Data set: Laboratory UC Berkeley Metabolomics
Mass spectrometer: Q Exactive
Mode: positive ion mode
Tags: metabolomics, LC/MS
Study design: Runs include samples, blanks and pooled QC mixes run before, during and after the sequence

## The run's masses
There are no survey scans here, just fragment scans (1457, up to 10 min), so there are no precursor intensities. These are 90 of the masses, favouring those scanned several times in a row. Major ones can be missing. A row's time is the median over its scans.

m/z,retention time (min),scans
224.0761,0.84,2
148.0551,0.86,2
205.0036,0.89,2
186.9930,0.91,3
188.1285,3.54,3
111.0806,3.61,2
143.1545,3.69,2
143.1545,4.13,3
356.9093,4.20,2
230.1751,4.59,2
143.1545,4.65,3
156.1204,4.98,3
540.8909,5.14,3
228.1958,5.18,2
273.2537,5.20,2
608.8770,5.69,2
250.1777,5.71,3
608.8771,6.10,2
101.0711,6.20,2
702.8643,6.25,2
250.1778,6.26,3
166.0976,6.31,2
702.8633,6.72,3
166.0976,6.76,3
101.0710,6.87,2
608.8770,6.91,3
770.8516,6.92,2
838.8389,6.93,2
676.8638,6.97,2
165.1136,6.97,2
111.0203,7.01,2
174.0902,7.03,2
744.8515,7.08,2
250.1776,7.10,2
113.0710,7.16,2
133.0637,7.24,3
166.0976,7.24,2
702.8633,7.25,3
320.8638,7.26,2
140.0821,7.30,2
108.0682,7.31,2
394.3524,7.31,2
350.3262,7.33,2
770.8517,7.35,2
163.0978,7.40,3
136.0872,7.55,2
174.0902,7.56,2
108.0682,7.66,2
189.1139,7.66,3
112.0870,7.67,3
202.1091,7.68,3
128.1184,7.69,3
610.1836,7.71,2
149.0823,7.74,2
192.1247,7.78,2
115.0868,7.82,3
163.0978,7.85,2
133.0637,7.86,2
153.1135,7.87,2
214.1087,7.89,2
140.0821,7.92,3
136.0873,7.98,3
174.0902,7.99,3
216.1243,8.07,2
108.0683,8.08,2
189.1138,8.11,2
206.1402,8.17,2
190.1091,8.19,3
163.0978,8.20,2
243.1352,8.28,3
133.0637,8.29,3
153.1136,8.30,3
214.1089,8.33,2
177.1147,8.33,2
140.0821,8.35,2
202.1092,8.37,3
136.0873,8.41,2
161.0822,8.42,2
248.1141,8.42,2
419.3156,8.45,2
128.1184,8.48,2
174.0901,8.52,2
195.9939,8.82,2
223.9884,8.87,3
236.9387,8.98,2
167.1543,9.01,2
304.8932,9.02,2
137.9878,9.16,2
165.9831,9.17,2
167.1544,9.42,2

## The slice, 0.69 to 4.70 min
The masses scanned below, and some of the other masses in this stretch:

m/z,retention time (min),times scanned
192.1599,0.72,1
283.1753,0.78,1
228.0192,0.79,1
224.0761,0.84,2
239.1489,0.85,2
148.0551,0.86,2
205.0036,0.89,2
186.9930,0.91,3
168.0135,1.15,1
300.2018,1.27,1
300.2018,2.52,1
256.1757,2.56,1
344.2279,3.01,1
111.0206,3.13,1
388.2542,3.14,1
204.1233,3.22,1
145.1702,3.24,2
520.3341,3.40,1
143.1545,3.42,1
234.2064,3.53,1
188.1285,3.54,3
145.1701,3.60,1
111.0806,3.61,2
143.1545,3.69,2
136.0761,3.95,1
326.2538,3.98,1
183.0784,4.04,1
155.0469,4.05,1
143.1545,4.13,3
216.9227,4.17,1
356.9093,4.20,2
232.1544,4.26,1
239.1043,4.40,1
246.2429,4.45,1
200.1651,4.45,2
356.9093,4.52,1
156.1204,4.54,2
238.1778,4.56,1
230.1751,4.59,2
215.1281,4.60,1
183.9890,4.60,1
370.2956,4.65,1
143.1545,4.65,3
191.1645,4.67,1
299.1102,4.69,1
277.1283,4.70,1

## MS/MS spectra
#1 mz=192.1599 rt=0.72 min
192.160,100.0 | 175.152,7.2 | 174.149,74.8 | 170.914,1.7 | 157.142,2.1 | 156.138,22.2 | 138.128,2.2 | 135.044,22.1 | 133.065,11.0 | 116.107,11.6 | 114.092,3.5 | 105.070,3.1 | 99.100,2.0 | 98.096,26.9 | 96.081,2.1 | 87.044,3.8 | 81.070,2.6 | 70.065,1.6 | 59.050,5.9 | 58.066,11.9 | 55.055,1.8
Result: [M+H]+ of C9H21NO3. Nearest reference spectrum Triisopropanolamine, CC(O)CN(CC(C)O)CC(C)O; the fit is partial, so an isomer is as likely.
Fragment ions: 59.050 C3H7O+; 81.070 C6H9+; 96.081 C6H10N+; 98.096 C6H12N+; 114.092 C6H12NO+; 116.107 C6H14NO+; 138.128 C9H16N+; 156.138 C9H18NO+; 174.149 C9H20NO2+; 192.160 C9H22NO3+ precursor

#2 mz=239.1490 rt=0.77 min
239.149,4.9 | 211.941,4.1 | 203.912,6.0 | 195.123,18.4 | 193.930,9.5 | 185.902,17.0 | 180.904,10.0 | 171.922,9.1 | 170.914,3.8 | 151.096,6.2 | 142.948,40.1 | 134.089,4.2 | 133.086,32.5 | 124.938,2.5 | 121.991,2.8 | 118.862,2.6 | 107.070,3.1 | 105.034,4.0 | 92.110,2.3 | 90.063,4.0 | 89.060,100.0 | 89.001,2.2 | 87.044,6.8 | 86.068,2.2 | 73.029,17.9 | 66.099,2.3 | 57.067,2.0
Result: Ion formula C10H23O6+; adduct and structure open. May be an in-source fragment. (p = 1.00).
Fragment ions: 73.029 C3H5O2+; 87.044 C4H7O2+; 89.060 C4H9O2+; 133.086 C6H13O3+; 151.096 C6H15O4+; 195.123 C8H19O5+; 239.149 C10H23O6+ precursor

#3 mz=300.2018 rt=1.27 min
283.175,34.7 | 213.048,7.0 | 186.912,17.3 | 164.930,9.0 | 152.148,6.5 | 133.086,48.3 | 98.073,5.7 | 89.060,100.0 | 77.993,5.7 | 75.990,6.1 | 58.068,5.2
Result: [M+NH4]+ of C12H26O7: Hexaethylene glycol, OCCOCCOCCOCCOCCOCCO. (p = 0.95).
Ranked candidates for C12H26O7 [M+NH4]+: Hexaethylene glycol, OCCOCCOCCOCCOCCOCCO 0.95; something else 0.05
Fragment ions: 89.060 C4H9O2+ (*CCOCCO); 133.086 C6H13O3+ (*CCOCCOCCO); 283.175 C12H27O7+

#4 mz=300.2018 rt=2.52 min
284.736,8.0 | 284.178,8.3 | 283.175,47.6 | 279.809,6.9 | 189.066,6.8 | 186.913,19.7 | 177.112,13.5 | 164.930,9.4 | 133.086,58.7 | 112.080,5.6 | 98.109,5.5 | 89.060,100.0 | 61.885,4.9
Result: [M+NH4]+ of C12H26O7: Hexaethylene glycol, OCCOCCOCCOCCOCCOCCO. (p = 0.95).
Ranked candidates for C12H26O7 [M+NH4]+: Hexaethylene glycol, OCCOCCOCCOCCOCCOCCO 0.95; something else 0.05
Fragment ions: 89.060 C4H9O2+ (*CCOCCO); 133.086 C6H13O3+ (*CCOCCOCCO); 283.175 C12H27O7+

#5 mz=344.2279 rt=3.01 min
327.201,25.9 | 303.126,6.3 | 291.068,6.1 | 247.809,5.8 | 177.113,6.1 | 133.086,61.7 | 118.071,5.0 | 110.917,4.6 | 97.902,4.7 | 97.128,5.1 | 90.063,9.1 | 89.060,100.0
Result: [M+NH4]+ of C14H30O8: heptaethylene glycol, OCCOCCOCCOCCOCCOCCOCCO. (p = 0.94).
Ranked candidates for C14H30O8 [M+NH4]+: heptaethylene glycol, OCCOCCOCCOCCOCCOCCOCCO 0.94; something else 0.06
Fragment ions: 89.060 C4H9O2+ (*CCOCCO); 133.086 C6H13O3+ (*CCOCCOCCO); 177.113 C8H17O4+ (*CCOCCOCCOCCO); 327.201 C14H31O8+

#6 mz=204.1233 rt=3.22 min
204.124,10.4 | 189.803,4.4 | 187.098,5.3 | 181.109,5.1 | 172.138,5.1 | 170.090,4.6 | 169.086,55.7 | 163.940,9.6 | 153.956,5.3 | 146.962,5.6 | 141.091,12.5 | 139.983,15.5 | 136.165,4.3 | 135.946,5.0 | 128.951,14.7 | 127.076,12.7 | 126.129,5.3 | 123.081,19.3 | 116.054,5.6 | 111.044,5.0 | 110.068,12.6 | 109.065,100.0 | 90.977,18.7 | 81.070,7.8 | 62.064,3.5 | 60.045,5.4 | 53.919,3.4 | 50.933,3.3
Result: Ion C9H18NO4+, likely [M+NH4]+ of C9H14O4; structure open. (p = 0.95).
Ranked candidates for C9H14O4 [M+NH4]+: 1,1-Cyclopentanediacetic acid, O=C(O)CC1(CC(=O)O)CCCC1 0.35; something else 0.65
Fragment ions: 81.070 C6H9+; 109.065 C7H9O+; 111.044 C6H7O2+; 123.081 C8H11O+; 127.076 C7H11O2+; 141.091 C8H13O2+; 169.086 C9H13O3+; 187.098 C9H15O4+; 204.124 C9H18NO4+ precursor

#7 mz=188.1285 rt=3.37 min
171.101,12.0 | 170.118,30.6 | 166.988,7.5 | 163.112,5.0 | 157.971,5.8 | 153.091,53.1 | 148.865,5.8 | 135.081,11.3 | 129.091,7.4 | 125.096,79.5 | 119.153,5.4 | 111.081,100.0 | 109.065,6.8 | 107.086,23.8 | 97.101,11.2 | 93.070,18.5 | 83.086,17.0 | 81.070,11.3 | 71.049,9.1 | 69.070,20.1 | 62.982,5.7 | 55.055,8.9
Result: Ion formula C9H18NO3+; adduct and structure open. (p = 1.00).
Fragment ions: 55.055 C4H7+; 69.070 C5H9+; 71.049 C4H7O+; 81.070 C6H9+; 83.086 C6H11+; 93.070 C7H9+; 97.101 C7H13+; 107.086 C8H11+; 109.065 C7H9O+; 111.081 C7H11O+; 125.096 C8H13O+; 129.091 C7H13O2+; 135.081 C9H11O+; 153.091 C9H13O2+; 170.118 C9H16NO2+; 171.101 C9H15O3+

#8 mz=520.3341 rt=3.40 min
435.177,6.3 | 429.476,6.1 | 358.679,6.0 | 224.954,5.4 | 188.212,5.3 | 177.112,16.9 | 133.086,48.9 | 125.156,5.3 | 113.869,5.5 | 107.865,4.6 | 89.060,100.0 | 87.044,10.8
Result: [M+NH4]+ of C22H46O12: undecaethylene glycol, OCCOCCOCCOCCOCCOCCOCCOCCOCCOCCOCCO. (p = 0.93).
Ranked candidates for C22H46O12 [M+NH4]+: undecaethylene glycol, OCCOCCOCCOCCOCCOCCOCCOCCOCCOCCOCCO 0.93; something else 0.07
Fragment ions: 87.044 C4H7O2+; 89.060 C4H9O2+ (*CCOCCO); 133.086 C6H13O3+ (*CCOCCOCCO); 177.112 C8H17O4+ (*CCOCCOCCOCCO)

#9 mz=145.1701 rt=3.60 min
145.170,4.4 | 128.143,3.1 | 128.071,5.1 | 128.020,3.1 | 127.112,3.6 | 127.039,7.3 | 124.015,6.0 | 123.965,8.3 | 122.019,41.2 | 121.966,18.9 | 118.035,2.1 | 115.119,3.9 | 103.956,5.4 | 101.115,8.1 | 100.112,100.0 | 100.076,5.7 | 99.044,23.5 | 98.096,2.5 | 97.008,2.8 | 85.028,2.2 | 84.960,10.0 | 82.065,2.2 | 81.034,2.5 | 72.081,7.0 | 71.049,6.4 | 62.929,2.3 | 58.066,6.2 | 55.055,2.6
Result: Ion C8H21N2+, likely [M+H]+ of C8H20N2; structure open. (p = 0.92). Likely class: Organonitrogen compounds.
Fragment ions: 58.066 C3H8N+; 72.081 C4H10N+; 100.112 C6H14N+; 145.170 C8H21N2+ precursor

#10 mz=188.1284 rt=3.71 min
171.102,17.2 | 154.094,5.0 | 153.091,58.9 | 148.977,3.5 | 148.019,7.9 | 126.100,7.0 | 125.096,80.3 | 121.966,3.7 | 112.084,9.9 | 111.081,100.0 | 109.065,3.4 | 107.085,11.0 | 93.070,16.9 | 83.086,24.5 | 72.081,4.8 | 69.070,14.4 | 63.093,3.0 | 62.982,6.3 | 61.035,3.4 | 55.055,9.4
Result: Ion formula C9H18NO3+; adduct and structure open. (p = 1.00).
Fragment ions: 55.055 C4H7+; 69.070 C5H9+; 83.086 C6H11+; 93.070 C7H9+; 107.085 C8H11+; 111.081 C7H11O+; 125.096 C8H13O+; 153.091 C9H13O2+; 171.102 C9H15O3+

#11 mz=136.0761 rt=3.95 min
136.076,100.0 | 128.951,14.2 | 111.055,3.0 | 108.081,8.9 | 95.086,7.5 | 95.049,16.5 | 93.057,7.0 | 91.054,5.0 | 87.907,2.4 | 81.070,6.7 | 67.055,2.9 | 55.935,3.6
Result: Ion formula C8H10NO+; adduct and structure open. (p = 0.91).
Fragment ions: 67.055 C5H7+; 81.070 C6H9+; 91.054 C7H7+; 93.057 C6H7N+•; 95.049 C6H7O+; 108.081 C7H10N+; 136.076 C8H10NO+ precursor

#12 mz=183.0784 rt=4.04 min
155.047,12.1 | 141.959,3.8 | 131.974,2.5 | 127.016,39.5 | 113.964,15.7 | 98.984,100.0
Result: [M+H]+ of C6H15O4P: Triethyl phosphate, CCOP(=O)(OCC)OCC. (p = 0.97).
Ranked candidates for C6H15O4P [M+H]+: Triethyl phosphate, CCOP(=O)(OCC)OCC 0.97; something else 0.03
Fragment ions: 98.984 H4O4P+; 127.016 C2H8O4P+; 155.047 C4H12O4P+

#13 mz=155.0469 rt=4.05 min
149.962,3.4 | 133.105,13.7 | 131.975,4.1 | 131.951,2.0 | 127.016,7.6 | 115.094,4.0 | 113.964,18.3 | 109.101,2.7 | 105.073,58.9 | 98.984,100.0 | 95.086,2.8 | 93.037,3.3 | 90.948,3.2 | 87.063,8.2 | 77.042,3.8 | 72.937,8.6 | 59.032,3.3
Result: Ion formula C4H12O4P+; adduct and structure open. (p = 0.97). Likely class: Organic phosphoric acids and derivatives. May be an in-source fragment.
Fragment ions: 98.984 H4O4P+; 127.016 C2H8O4P+

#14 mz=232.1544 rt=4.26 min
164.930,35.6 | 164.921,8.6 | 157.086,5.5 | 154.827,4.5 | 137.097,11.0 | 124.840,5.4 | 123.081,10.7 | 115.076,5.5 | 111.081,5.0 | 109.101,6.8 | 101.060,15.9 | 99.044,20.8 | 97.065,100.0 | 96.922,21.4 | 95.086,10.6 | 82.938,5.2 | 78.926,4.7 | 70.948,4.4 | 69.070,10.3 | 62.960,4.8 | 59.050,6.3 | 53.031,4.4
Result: Ion C11H22NO4+, likely [M+NH4]+ of C11H18O4; structure open. (p = 0.91).
Fragment ions: 59.050 C3H7O+; 69.070 C5H9+; 95.086 C7H11+; 97.065 C6H9O+; 99.044 C5H7O2+; 101.060 C5H9O2+; 109.101 C8H13+; 111.081 C7H11O+; 115.076 C6H11O2+; 123.081 C8H11O+; 137.097 C9H13O+; 157.086 C8H13O3+

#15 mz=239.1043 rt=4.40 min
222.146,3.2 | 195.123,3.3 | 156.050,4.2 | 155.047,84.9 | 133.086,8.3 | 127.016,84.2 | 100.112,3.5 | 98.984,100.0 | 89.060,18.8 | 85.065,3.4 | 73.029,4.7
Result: Ion C9H20O5P+, likely [M+H]+ of C9H19O5P; structure open. (p = 0.97).
Ranked candidates for C9H19O5P [M+H]+: CCOP(=O)(OCC)OCC=C(C)CO (in silico) 0.13; something else 0.87
Fragment ions: 73.029 C3H5O2+; 89.060 C4H9O2+; 98.984 H4O4P+; 127.016 C2H8O4P+; 155.047 C4H12O4P+

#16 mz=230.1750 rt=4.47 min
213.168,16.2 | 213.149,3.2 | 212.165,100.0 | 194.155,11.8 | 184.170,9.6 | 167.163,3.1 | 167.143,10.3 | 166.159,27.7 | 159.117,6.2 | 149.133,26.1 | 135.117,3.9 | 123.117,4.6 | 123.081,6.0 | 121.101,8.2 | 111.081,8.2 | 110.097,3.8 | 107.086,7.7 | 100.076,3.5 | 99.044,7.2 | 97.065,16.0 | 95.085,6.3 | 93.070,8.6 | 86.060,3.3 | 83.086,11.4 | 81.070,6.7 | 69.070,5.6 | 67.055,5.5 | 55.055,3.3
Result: Ion C12H24NO3+, likely [M+H]+ of C12H23NO3; structure open. (p = 0.95). Likely class: Fatty Acyls.
Ranked candidates for C12H23NO3 [M+H]+: 12-amino-12-oxododecanoic acid, NC(=O)CCCCCCCCCCC(=O)O (in silico) 0.21; something else 0.79
Fragment ions: 67.055 C5H7+; 69.070 C5H9+; 81.070 C6H9+; 83.086 C6H11+; 93.070 C7H9+; 95.085 C7H11+; 97.065 C6H9O+; 99.044 C5H7O2+; 107.086 C8H11+; 111.081 C7H11O+; 121.101 C9H13+; 123.081 C8H11O+; 123.117 C9H15+; 149.133 C11H17+; 159.117 C12H15+; 166.159 C11H20N+; 167.143 C11H19O+; 184.170 C11H22NO+; 194.155 C12H20NO+; 212.165 C12H22NO2+

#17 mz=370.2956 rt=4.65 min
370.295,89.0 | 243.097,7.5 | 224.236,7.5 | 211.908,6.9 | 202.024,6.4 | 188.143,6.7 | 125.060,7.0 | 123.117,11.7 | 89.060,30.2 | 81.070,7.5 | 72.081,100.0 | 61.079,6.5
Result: Ion formula C21H40NO4+; adduct and structure open. (p = 1.00).
Fragment ions: 72.081 C4H10N+; 81.070 C6H9+; 123.117 C9H15+; 125.060 C7H9O2+; 188.143 C13H18N+; 370.295 C21H40NO4+ precursor

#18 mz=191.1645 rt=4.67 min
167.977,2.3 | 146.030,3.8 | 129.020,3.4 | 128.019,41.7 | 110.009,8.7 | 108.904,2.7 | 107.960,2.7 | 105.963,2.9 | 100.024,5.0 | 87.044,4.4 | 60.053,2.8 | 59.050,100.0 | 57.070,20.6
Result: Ion C10H23O3+, likely [M+H]+ of C10H22O3; structure open. (p = 0.91). Likely class: Organooxygen compounds.
Ranked candidates for C10H22O3 [M+H]+: 1-(1-butoxypropan-2-yloxy)propan-2-ol, CCCCOCC(C)OCC(C)O 0.27; 2-(2-butoxypropoxy)propan-1-ol, CCCCOC(C)COC(C)CO 0.05; 3-(3-butoxypropoxy)propan-1-ol, CCCCOCCCOCCCO (in silico) 0.03; 1-(2-butoxypropoxy)propan-2-ol, CCCCOC(C)COCC(C)O 0.03; something else 0.62
Fragment ions: 57.070 C4H9+; 59.050 C3H7O+; 87.044 C4H7O2+

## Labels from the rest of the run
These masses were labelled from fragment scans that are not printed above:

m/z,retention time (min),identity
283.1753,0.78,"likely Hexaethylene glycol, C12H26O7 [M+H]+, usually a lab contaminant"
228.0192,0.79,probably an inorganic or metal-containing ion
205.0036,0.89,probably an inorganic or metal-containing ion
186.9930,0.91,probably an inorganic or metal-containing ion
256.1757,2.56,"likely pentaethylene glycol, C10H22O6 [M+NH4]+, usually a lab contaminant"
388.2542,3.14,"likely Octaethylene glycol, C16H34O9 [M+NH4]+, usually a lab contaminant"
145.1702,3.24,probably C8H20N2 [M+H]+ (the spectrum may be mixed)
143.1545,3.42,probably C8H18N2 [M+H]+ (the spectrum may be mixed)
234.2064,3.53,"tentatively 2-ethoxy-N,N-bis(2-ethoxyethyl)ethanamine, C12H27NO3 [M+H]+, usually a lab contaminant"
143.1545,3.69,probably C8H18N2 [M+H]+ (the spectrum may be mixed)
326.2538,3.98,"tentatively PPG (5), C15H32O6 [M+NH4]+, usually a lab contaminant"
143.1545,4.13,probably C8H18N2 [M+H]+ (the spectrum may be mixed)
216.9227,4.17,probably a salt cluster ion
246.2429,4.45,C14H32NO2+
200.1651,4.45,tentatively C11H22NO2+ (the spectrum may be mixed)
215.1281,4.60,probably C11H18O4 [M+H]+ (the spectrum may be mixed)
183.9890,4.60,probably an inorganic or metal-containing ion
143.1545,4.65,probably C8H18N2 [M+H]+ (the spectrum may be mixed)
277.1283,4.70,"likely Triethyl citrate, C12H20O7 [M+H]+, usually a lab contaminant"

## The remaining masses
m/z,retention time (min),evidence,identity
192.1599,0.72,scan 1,"tentatively Triisopropanolamine or an isomer, C9H21NO3 [M+H]+, usually a lab contaminant"
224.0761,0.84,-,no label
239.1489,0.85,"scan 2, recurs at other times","C10H23O6+ (perhaps background, or a peak's tail)"
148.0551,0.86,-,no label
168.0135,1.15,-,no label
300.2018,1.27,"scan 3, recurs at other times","Hexaethylene glycol, C12H26O7 [M+NH4]+, usually a lab contaminant (perhaps background, or a peak's tail)"
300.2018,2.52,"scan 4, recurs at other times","Hexaethylene glycol, C12H26O7 [M+NH4]+, usually a lab contaminant (perhaps background, or a peak's tail)"
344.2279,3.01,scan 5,"heptaethylene glycol, C14H30O8 [M+NH4]+, usually a lab contaminant"
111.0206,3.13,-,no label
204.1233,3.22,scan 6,probably C9H14O4 [M+NH4]+
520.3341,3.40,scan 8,"undecaethylene glycol, C22H46O12 [M+NH4]+, usually a lab contaminant"
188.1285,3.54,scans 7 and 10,C9H18NO3+
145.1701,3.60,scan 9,probably C8H20N2 [M+H]+
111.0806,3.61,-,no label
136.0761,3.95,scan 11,C8H10NO+
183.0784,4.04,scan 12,"Triethyl phosphate, C6H15O4P [M+H]+, usually a lab contaminant"
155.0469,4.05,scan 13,C4H12O4P+
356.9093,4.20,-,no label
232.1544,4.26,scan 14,probably C11H18O4 [M+NH4]+
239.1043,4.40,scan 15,probably C9H19O5P [M+H]+
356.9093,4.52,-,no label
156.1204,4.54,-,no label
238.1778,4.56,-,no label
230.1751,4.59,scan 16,probably C12H23NO3 [M+H]+
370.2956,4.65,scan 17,C21H40NO4+
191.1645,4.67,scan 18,probably C10H22O3 [M+H]+
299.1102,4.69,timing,"probably [M+Na]+ of the molecule that gives 277.1283 (likely Triethyl citrate), usually a lab contaminant"

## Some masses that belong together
- At 4.70 min, 2 masses probably come from one molecule, likely Triethyl citrate (C12H20O7), usually a lab contaminant: 277.1283 [M+H]+ and 299.1102 [M+Na]+.